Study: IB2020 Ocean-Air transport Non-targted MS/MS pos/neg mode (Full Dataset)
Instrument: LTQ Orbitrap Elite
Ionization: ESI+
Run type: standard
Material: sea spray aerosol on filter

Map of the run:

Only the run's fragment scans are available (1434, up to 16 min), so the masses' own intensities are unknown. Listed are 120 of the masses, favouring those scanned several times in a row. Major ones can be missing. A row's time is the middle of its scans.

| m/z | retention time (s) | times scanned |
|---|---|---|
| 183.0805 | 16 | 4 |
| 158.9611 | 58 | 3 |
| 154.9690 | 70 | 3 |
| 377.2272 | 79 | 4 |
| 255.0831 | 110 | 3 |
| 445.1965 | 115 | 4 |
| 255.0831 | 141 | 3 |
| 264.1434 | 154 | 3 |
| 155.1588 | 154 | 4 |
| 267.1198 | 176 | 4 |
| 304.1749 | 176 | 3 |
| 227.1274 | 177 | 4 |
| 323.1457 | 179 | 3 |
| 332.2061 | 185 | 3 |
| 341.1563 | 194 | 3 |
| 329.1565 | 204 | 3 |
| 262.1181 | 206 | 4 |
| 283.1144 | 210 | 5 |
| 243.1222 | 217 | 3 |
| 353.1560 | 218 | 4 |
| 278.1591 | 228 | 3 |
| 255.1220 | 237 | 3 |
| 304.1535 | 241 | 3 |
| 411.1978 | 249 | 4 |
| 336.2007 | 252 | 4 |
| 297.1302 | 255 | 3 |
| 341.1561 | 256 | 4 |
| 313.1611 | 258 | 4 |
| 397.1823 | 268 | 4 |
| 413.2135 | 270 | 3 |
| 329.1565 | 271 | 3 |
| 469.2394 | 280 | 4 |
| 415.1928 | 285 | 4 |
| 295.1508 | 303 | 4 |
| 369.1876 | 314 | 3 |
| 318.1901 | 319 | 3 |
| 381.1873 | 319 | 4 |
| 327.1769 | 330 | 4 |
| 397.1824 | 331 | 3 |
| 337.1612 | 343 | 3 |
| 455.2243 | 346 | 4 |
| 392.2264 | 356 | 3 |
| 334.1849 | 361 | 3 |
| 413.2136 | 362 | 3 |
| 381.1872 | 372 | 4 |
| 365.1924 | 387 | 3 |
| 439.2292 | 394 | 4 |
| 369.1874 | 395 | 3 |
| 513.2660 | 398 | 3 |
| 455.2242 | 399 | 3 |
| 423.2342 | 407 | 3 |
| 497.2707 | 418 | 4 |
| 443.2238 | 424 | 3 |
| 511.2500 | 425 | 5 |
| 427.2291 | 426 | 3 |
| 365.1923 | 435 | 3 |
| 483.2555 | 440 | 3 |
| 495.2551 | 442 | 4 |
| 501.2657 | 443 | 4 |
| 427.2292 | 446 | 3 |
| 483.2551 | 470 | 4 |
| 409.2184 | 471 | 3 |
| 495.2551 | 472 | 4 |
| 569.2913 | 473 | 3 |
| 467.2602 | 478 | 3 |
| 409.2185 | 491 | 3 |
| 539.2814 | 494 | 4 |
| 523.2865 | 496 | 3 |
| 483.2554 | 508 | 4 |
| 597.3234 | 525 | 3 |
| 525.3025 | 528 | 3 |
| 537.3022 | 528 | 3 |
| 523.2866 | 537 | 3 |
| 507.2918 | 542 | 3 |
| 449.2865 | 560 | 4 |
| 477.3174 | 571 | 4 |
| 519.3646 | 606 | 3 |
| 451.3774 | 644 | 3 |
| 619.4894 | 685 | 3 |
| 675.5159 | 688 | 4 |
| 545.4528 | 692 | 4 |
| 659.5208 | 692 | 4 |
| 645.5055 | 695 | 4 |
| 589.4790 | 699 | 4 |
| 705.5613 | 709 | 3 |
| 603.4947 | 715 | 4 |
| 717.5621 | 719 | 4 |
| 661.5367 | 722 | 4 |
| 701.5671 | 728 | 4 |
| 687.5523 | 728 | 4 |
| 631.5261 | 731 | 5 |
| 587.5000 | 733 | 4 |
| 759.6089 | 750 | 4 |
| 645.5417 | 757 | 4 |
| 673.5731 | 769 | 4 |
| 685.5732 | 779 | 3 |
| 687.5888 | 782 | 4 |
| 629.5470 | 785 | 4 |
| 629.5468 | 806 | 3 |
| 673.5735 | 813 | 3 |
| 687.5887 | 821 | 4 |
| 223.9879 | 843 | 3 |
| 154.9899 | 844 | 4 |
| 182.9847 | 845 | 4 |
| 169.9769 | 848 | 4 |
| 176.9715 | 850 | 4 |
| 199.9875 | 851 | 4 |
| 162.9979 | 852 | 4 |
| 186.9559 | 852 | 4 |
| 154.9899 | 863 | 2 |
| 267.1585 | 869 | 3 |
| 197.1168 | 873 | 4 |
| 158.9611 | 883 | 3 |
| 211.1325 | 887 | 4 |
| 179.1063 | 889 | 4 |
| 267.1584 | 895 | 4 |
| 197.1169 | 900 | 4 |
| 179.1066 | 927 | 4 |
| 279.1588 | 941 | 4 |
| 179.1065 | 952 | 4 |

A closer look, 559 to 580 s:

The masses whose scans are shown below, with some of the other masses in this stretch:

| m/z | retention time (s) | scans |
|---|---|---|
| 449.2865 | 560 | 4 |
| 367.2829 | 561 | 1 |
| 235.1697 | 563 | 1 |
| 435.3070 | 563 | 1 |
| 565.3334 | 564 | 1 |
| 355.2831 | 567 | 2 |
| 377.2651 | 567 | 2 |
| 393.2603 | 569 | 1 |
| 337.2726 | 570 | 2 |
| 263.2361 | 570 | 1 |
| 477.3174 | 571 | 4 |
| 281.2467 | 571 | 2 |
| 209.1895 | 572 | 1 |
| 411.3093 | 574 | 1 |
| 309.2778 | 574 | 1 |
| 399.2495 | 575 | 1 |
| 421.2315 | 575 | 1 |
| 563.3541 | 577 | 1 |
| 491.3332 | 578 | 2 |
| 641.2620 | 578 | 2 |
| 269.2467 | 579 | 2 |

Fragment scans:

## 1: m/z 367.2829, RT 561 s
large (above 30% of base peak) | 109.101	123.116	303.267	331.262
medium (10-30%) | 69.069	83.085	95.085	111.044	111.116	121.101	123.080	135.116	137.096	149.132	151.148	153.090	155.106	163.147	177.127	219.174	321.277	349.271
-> Composition C22H39O4+; not identified further. Confidence 0.99.
Annotated peaks: 69.069 C5H9+; 83.085 C6H11+; 95.085 C7H11+; 109.101 C8H13+; 111.044 C6H7O2+; 111.116 C8H15+; 121.101 C9H13+; 123.116 C9H15+; 135.116 C10H15+; 137.096 C9H13O+; 149.132 C11H17+; 151.148 C11H19+; 153.090 C9H13O2+; 155.106 C9H15O2+; 163.147 C12H19+; 177.127 C12H17O+; 219.174 C15H23O+; 303.267 C21H35O+; 321.277 C21H37O2+; 331.262 C22H35O2+; 349.271 C22H37O3+

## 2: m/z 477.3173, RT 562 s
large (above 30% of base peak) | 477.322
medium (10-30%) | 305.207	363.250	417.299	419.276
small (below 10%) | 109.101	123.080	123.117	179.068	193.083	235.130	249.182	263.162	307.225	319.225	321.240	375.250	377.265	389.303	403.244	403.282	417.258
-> Formula candidates: C26H46NaO6+ 0.15. Fragments with one fitting formula: 123.117 C9H15+, 109.101 C8H13+.

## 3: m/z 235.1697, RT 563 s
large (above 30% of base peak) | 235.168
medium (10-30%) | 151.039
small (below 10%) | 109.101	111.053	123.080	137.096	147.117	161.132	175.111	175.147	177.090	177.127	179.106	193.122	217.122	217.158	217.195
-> Composition C15H23O2+; not identified further. A better scan would help confirm this.

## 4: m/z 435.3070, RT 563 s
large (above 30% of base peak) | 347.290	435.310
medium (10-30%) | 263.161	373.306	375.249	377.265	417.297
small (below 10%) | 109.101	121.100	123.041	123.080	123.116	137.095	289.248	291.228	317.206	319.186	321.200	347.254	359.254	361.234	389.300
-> C24H44NaO5+; most likely C24H44O5 as [M+Na]+. No structure assigned. Confidence 0.88.
Annotated peaks: 109.101 C8H13+; 121.100 C9H13+; 123.116 C9H15+; 137.095 C9H13O+; 263.161 C14H24NaO3+; 289.248 C18H34NaO+; 291.228 C17H32NaO2+; 317.206 C18H30NaO3+; 319.186 C17H28NaO4+; 347.254 C20H36NaO3+; 347.290 C21H40NaO2+; 359.254 C21H36NaO3+; 361.234 C20H34NaO4+; 373.306 C23H42NaO2+; 375.249 C21H36NaO4+; 377.265 C21H38NaO4+; 389.300 C23H42NaO3+; 417.297 C24H42NaO4+; 435.310 C24H44NaO5+ precursor

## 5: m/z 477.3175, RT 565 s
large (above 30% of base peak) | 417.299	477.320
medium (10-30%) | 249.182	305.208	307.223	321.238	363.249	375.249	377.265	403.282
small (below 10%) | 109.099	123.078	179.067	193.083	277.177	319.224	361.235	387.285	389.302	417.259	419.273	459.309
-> C26H46NaO6+; most likely C26H46O6 as [M+Na]+. No structure assigned. Confidence 0.77.
Annotated peaks: 179.067 C8H12NaO3+; 193.083 C9H14NaO3+; 249.182 C14H26NaO2+; 277.177 C15H26NaO3+; 305.208 C17H30NaO3+; 307.223 C17H32NaO3+; 321.238 C18H34NaO3+; 361.235 C20H34NaO4+; 363.249 C20H36NaO4+; 417.259 C23H38NaO5+; 419.273 C23H40NaO5+; 459.309 C26H44NaO5+; 477.320 C26H46NaO6+ precursor

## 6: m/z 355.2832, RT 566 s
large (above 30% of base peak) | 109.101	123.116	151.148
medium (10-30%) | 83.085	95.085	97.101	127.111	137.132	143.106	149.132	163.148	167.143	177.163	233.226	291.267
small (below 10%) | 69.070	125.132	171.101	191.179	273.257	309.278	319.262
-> C21H39O4+; most likely C21H38O4 as [M+H]+. No structure assigned. Confidence 0.81.
Annotated peaks: 69.070 C5H9+; 83.085 C6H11+; 95.085 C7H11+; 97.101 C7H13+; 109.101 C8H13+; 123.116 C9H15+; 125.132 C9H17+; 127.111 C8H15O+; 137.132 C10H17+; 143.106 C8H15O2+; 149.132 C11H17+; 151.148 C11H19+; 163.148 C12H19+; 167.143 C11H19O+; 171.101 C9H15O3+; 177.163 C13H21+; 191.179 C14H23+; 233.226 C17H29+; 273.257 C20H33+; 291.267 C20H35O+; 309.278 C20H37O2+; 319.262 C21H35O2+

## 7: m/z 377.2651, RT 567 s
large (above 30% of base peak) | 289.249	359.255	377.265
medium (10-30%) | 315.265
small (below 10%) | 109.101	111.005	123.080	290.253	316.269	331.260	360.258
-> Comes out with scan 6, and together they fit one molecule, C21H38O4, as [M+H]+ there and [M+Na]+ here. That would make the ion C21H38NaO4+.
Annotated peaks: 109.101 C8H13+; 111.005 C3H4NaO3+; 289.249 C18H34NaO+; 315.265 C20H36NaO+; 331.260 C20H36NaO2+; 359.255 C21H36NaO3+; 377.265 C21H38NaO4+ precursor

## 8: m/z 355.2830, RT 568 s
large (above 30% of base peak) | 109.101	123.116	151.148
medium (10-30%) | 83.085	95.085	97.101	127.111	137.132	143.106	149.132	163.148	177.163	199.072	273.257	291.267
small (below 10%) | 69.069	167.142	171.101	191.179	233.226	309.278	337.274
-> C21H39O4+; most likely C21H38O4 as [M+H]+. No structure assigned. Confidence 0.80.
Annotated peaks: 69.069 C5H9+; 83.085 C6H11+; 95.085 C7H11+; 97.101 C7H13+; 109.101 C8H13+; 123.116 C9H15+; 127.111 C8H15O+; 137.132 C10H17+; 143.106 C8H15O2+; 149.132 C11H17+; 151.148 C11H19+; 163.148 C12H19+; 167.142 C11H19O+; 171.101 C9H15O3+; 177.163 C13H21+; 191.179 C14H23+; 233.226 C17H29+; 273.257 C20H33+; 291.267 C20H35O+; 309.278 C20H37O2+; 337.274 C21H37O3+

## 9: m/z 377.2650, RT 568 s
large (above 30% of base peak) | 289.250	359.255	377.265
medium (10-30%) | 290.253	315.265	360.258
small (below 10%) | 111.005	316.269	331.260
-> Appears at about the same time as scan 6, and the two masses fit one molecule, C21H38O4, as [M+H]+ there and [M+Na]+ here. So this ion is probably C21H38NaO4+.
Structure candidates for C21H38O4 [M+Na]+, most likely first: Rioprostil, CCCCC(C)(O)CC=CC1C(O)CC(=O)C1CCCCCCCO, p=12%; CCCCC(CC)CC(C)=CC1(CC)CC(CC)C(CC(=O)O)OO1, p=6%; something else, p=82%
Annotated peaks: 111.005 C3H4NaO3+; 289.250 C18H34NaO+; 315.265 C20H36NaO+; 331.260 C20H36NaO2+; 359.255 C21H36NaO3+; 377.265 C21H38NaO4+ precursor

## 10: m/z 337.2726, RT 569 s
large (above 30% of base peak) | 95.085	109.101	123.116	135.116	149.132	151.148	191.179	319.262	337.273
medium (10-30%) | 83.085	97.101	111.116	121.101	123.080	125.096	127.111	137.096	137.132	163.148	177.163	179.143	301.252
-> Comes out with scan 6, and the two masses fit one molecule, C21H38O4, as [M+H]+ there and [M+H-H2O]+ here. So this ion is probably C21H37O3+.
Annotated peaks: 83.085 C6H11+; 95.085 C7H11+; 97.101 C7H13+; 109.101 C8H13+; 111.116 C8H15+; 121.101 C9H13+; 123.116 C9H15+; 125.096 C8H13O+; 127.111 C8H15O+; 135.116 C10H15+; 137.096 C9H13O+; 137.132 C10H17+; 149.132 C11H17+; 151.148 C11H19+; 163.148 C12H19+; 177.163 C13H21+; 179.143 C12H19O+; 191.179 C14H23+; 301.252 C21H33O+; 319.262 C21H35O2+; 337.273 C21H37O3+ precursor

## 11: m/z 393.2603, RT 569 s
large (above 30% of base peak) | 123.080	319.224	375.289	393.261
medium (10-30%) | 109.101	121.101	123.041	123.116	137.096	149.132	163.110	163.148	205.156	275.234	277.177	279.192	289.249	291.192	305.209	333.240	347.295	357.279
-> C21H38NaO5+; most likely C21H38O5 as [M+Na]+. No structure assigned. A better scan would help confirm this. Confidence 0.82.
Annotated peaks: 109.101 C8H13+; 121.101 C9H13+; 123.116 C9H15+; 137.096 C9H13O+; 149.132 C11H17+; 163.110 C9H16NaO+; 163.148 C12H19+; 205.156 C12H22NaO+; 275.234 C17H32NaO+; 277.177 C15H26NaO3+; 279.192 C15H28NaO3+; 289.249 C18H34NaO+; 291.192 C16H28NaO3+; 333.240 C19H34NaO3+; 393.261 C21H38NaO5+ precursor

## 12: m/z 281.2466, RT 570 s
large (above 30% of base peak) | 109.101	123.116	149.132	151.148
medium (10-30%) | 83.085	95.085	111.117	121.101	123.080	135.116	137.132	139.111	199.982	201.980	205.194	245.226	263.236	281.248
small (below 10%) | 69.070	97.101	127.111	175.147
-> Composition C18H33O2+; not identified further. Confidence 1.00.
Annotated peaks: 69.070 C5H9+; 83.085 C6H11+; 95.085 C7H11+; 97.101 C7H13+; 109.101 C8H13+; 111.117 C8H15+; 121.101 C9H13+; 123.116 C9H15+; 127.111 C8H15O+; 135.116 C10H15+; 137.132 C10H17+; 139.111 C9H15O+; 149.132 C11H17+; 151.148 C11H19+; 205.194 C15H25+; 245.226 C18H29+; 263.236 C18H31O+; 281.248 C18H33O2+ precursor

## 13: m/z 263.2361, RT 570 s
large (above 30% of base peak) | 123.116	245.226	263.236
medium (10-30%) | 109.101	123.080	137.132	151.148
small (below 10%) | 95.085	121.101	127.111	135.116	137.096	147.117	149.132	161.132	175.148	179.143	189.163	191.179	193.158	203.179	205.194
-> Composition C18H31O+; not identified further. Confidence 1.00. Class: Fatty Acyls.
Annotated peaks: 95.085 C7H11+; 109.101 C8H13+; 121.101 C9H13+; 123.116 C9H15+; 127.111 C8H15O+; 135.116 C10H15+; 137.096 C9H13O+; 137.132 C10H17+; 147.117 C11H15+; 149.132 C11H17+; 151.148 C11H19+; 161.132 C12H17+; 175.148 C13H19+; 179.143 C12H19O+; 189.163 C14H21+; 191.179 C14H23+; 193.158 C13H21O+; 203.179 C15H23+; 205.194 C15H25+; 245.226 C18H29+; 263.236 C18H31O+ precursor

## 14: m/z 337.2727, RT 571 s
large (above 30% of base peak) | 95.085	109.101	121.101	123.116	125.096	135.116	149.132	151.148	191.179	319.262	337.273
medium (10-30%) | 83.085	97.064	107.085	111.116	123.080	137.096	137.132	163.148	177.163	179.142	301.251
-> Elutes with scan 6, and together they fit one molecule, C21H38O4, as [M+H]+ there and [M+H-H2O]+ here. The ion is then C21H37O3+.
Annotated peaks: 83.085 C6H11+; 95.085 C7H11+; 97.064 C6H9O+; 107.085 C8H11+; 109.101 C8H13+; 111.116 C8H15+; 121.101 C9H13+; 123.116 C9H15+; 125.096 C8H13O+; 135.116 C10H15+; 137.096 C9H13O+; 137.132 C10H17+; 149.132 C11H17+; 151.148 C11H19+; 163.148 C12H19+; 177.163 C13H21+; 179.142 C12H19O+; 191.179 C14H23+; 301.251 C21H33O+; 319.262 C21H35O2+; 337.273 C21H37O3+ precursor

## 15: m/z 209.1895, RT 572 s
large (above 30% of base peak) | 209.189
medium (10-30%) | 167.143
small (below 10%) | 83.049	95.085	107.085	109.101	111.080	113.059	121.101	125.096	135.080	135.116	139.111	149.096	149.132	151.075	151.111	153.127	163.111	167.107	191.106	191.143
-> Composition C14H25O+; not identified further. Confidence 1.00.
Structure candidates for C14H26O2 [M+H-H2O]+, most likely first: 2,4,7,9-Tetramethyl-5-decyne-4,7-diol, CC(C)CC(C)(O)C#CC(C)(O)CC(C)C, p=20%; something else, p=80%
Annotated peaks: 83.049 C5H7O+; 95.085 C7H11+; 107.085 C8H11+; 109.101 C8H13+; 111.080 C7H11O+; 121.101 C9H13+; 125.096 C8H13O+; 135.116 C10H15+; 139.111 C9H15O+; 149.132 C11H17+; 151.111 C10H15O+; 153.127 C10H17O+; 167.143 C11H19O+; 209.189 C14H25O+ precursor

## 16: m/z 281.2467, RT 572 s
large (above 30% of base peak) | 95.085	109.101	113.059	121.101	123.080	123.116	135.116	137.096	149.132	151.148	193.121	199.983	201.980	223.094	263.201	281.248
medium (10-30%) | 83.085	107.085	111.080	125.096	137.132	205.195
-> Composition C18H33O2+; not identified further. Confidence 1.00.
Annotated peaks: 83.085 C6H11+; 95.085 C7H11+; 107.085 C8H11+; 109.101 C8H13+; 111.080 C7H11O+; 113.059 C6H9O2+; 121.101 C9H13+; 123.116 C9H15+; 125.096 C8H13O+; 135.116 C10H15+; 137.096 C9H13O+; 137.132 C10H17+; 149.132 C11H17+; 151.148 C11H19+; 205.195 C15H25+; 281.248 C18H33O2+ precursor

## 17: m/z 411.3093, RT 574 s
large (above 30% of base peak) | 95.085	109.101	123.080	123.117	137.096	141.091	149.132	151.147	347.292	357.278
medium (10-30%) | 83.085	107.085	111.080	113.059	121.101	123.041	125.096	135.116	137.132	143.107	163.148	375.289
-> C24H43O5+; most likely C24H42O5 as [M+H]+. No structure assigned. Confidence 0.81.
Annotated peaks: 83.085 C6H11+; 95.085 C7H11+; 107.085 C8H11+; 109.101 C8H13+; 111.080 C7H11O+; 113.059 C6H9O2+; 121.101 C9H13+; 123.117 C9H15+; 125.096 C8H13O+; 135.116 C10H15+; 137.096 C9H13O+; 137.132 C10H17+; 141.091 C8H13O2+; 143.107 C8H15O2+; 149.132 C11H17+; 151.147 C11H19+; 163.148 C12H19+; 347.292 C23H39O2+; 357.278 C24H37O2+; 375.289 C24H39O3+

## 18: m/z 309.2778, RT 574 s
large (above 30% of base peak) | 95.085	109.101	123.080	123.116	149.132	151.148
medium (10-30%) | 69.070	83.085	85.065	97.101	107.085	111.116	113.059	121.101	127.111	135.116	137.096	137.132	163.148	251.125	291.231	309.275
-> C20H37O2+; most likely C20H36O2 as [M+H]+. No structure assigned. Confidence 0.93.
Annotated peaks: 69.070 C5H9+; 83.085 C6H11+; 85.065 C5H9O+; 95.085 C7H11+; 97.101 C7H13+; 107.085 C8H11+; 109.101 C8H13+; 111.116 C8H15+; 113.059 C6H9O2+; 121.101 C9H13+; 123.116 C9H15+; 127.111 C8H15O+; 135.116 C10H15+; 137.096 C9H13O+; 137.132 C10H17+; 149.132 C11H17+; 151.148 C11H19+; 163.148 C12H19+; 309.275 C20H37O2+ precursor

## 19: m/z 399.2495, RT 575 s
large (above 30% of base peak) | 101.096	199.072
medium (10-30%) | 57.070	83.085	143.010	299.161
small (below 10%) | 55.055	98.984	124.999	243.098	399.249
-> C18H39O7P, seen as [M+H]+. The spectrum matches Tri(butoxyethyl)phosphate, CCCCOCCOP(=O)(OCCOCCCC)OCCOCCCC (MSI level 2).
Annotated peaks: 57.070 C4H9+; 83.085 C6H11+; 98.984 H4O4P+; 101.096 C6H13O+; 124.999 C2H6O4P+; 143.010 C2H8O5P+; 199.072 C6H16O5P+; 243.098 C8H20O6P+; 299.161 C12H28O6P+; 399.249 C18H40O7P+ precursor

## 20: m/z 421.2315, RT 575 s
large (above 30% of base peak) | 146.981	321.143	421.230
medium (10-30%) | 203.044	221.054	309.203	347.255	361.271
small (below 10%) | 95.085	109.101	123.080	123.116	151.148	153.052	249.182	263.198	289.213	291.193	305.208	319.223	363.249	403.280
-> Comes out with scan 19, and the two masses fit one molecule, C18H39O7P, as [M+H]+ there and [M+Na]+ here. Tentatively Tri(butoxyethyl)phosphate, CCCCOCCOP(=O)(OCCOCCCC)OCCOCCCC (C18H39O7P, [M+Na]+). Confidence 0.61.
Structure candidates for C18H39O7P [M+Na]+, most likely first: Tri(butoxyethyl)phosphate, CCCCOCCOP(=O)(OCCOCCCC)OCCOCCCC, p=67%; tris[2-(2-methylpropoxy)ethyl] phosphate, CC(C)COCCOP(=O)(OCCOCC(C)C)OCCOCC(C)C, p=9%; something else, p=24%
Annotated peaks: 95.085 C7H11+; 109.101 C8H13+; 123.116 C9H15+; 146.981 C2H5NaO4P+; 151.148 C11H19+; 203.044 C6H13NaO4P+; 221.054 C6H15NaO5P+; 321.143 C12H27NaO6P+; 421.230 C18H39NaO7P+ precursor

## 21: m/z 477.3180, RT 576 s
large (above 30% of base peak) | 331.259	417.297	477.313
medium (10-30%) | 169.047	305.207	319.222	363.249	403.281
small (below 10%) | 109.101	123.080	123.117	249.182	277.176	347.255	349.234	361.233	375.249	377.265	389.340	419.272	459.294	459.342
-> Formula candidates: C26H46NaO6+ 0.14. Neutral losses: C2H4O2 to 417.297, C6H10O4 to 331.259. Fragments with one fitting formula: 123.117 C9H15+, 109.101 C8H13+.

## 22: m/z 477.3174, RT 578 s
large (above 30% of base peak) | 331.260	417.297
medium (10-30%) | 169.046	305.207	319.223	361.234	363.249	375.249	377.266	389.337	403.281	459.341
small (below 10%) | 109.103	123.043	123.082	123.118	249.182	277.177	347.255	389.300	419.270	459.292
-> Neutral losses: C2H4O2 to 417.297, C6H10O4 to 331.260.

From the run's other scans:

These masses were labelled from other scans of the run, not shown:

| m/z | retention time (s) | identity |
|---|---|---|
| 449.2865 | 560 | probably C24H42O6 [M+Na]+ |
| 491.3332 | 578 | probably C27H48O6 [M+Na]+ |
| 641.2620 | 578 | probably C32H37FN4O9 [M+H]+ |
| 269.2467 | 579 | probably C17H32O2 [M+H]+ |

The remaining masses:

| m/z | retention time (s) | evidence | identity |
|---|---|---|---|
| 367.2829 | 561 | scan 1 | C22H39O4+ |
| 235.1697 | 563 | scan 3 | probably C15H23O2+ |
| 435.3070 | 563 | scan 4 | probably C24H44O5 [M+Na]+ |
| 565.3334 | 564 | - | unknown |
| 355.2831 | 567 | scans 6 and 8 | probably C21H38O4 [M+H]+ |
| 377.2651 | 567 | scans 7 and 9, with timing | probably [M+Na]+ of the molecule that gives 355.2831 (C21H38O4) |
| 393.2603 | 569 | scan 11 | probably C21H38O5 [M+Na]+ |
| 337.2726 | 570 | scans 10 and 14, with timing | probably [M+H-H2O]+ of the molecule that gives 355.2831 (C21H38O4) |
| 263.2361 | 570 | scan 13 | C18H31O+ |
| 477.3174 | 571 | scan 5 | probably C26H46O6 [M+Na]+ |
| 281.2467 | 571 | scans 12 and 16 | C18H33O2+ |
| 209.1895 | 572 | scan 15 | C14H25O+ |
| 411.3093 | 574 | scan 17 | probably C24H42O5 [M+H]+ |
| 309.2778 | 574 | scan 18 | probably C20H36O2 [M+H]+ |
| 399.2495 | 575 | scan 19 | putatively Tri(butoxyethyl)phosphate, C18H39O7P [M+H]+, usually a lab contaminant |
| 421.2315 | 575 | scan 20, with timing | probably [M+Na]+ of the molecule that gives 399.2495 (putatively Tri(butoxyethyl)phosphate), usually a lab contaminant |
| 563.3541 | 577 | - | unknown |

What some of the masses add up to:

- At 567 s, 3 masses probably come from one molecule, C21H38O4: 355.2831 [M+H]+, 377.2651 [M+Na]+ and 337.2726 [M+H-H2O]+.
- At 575 s, 2 masses probably come from one molecule, putatively Tri(butoxyethyl)phosphate (C18H39O7P), usually a lab contaminant: 399.2495 [M+H]+ and 421.2315 [M+Na]+.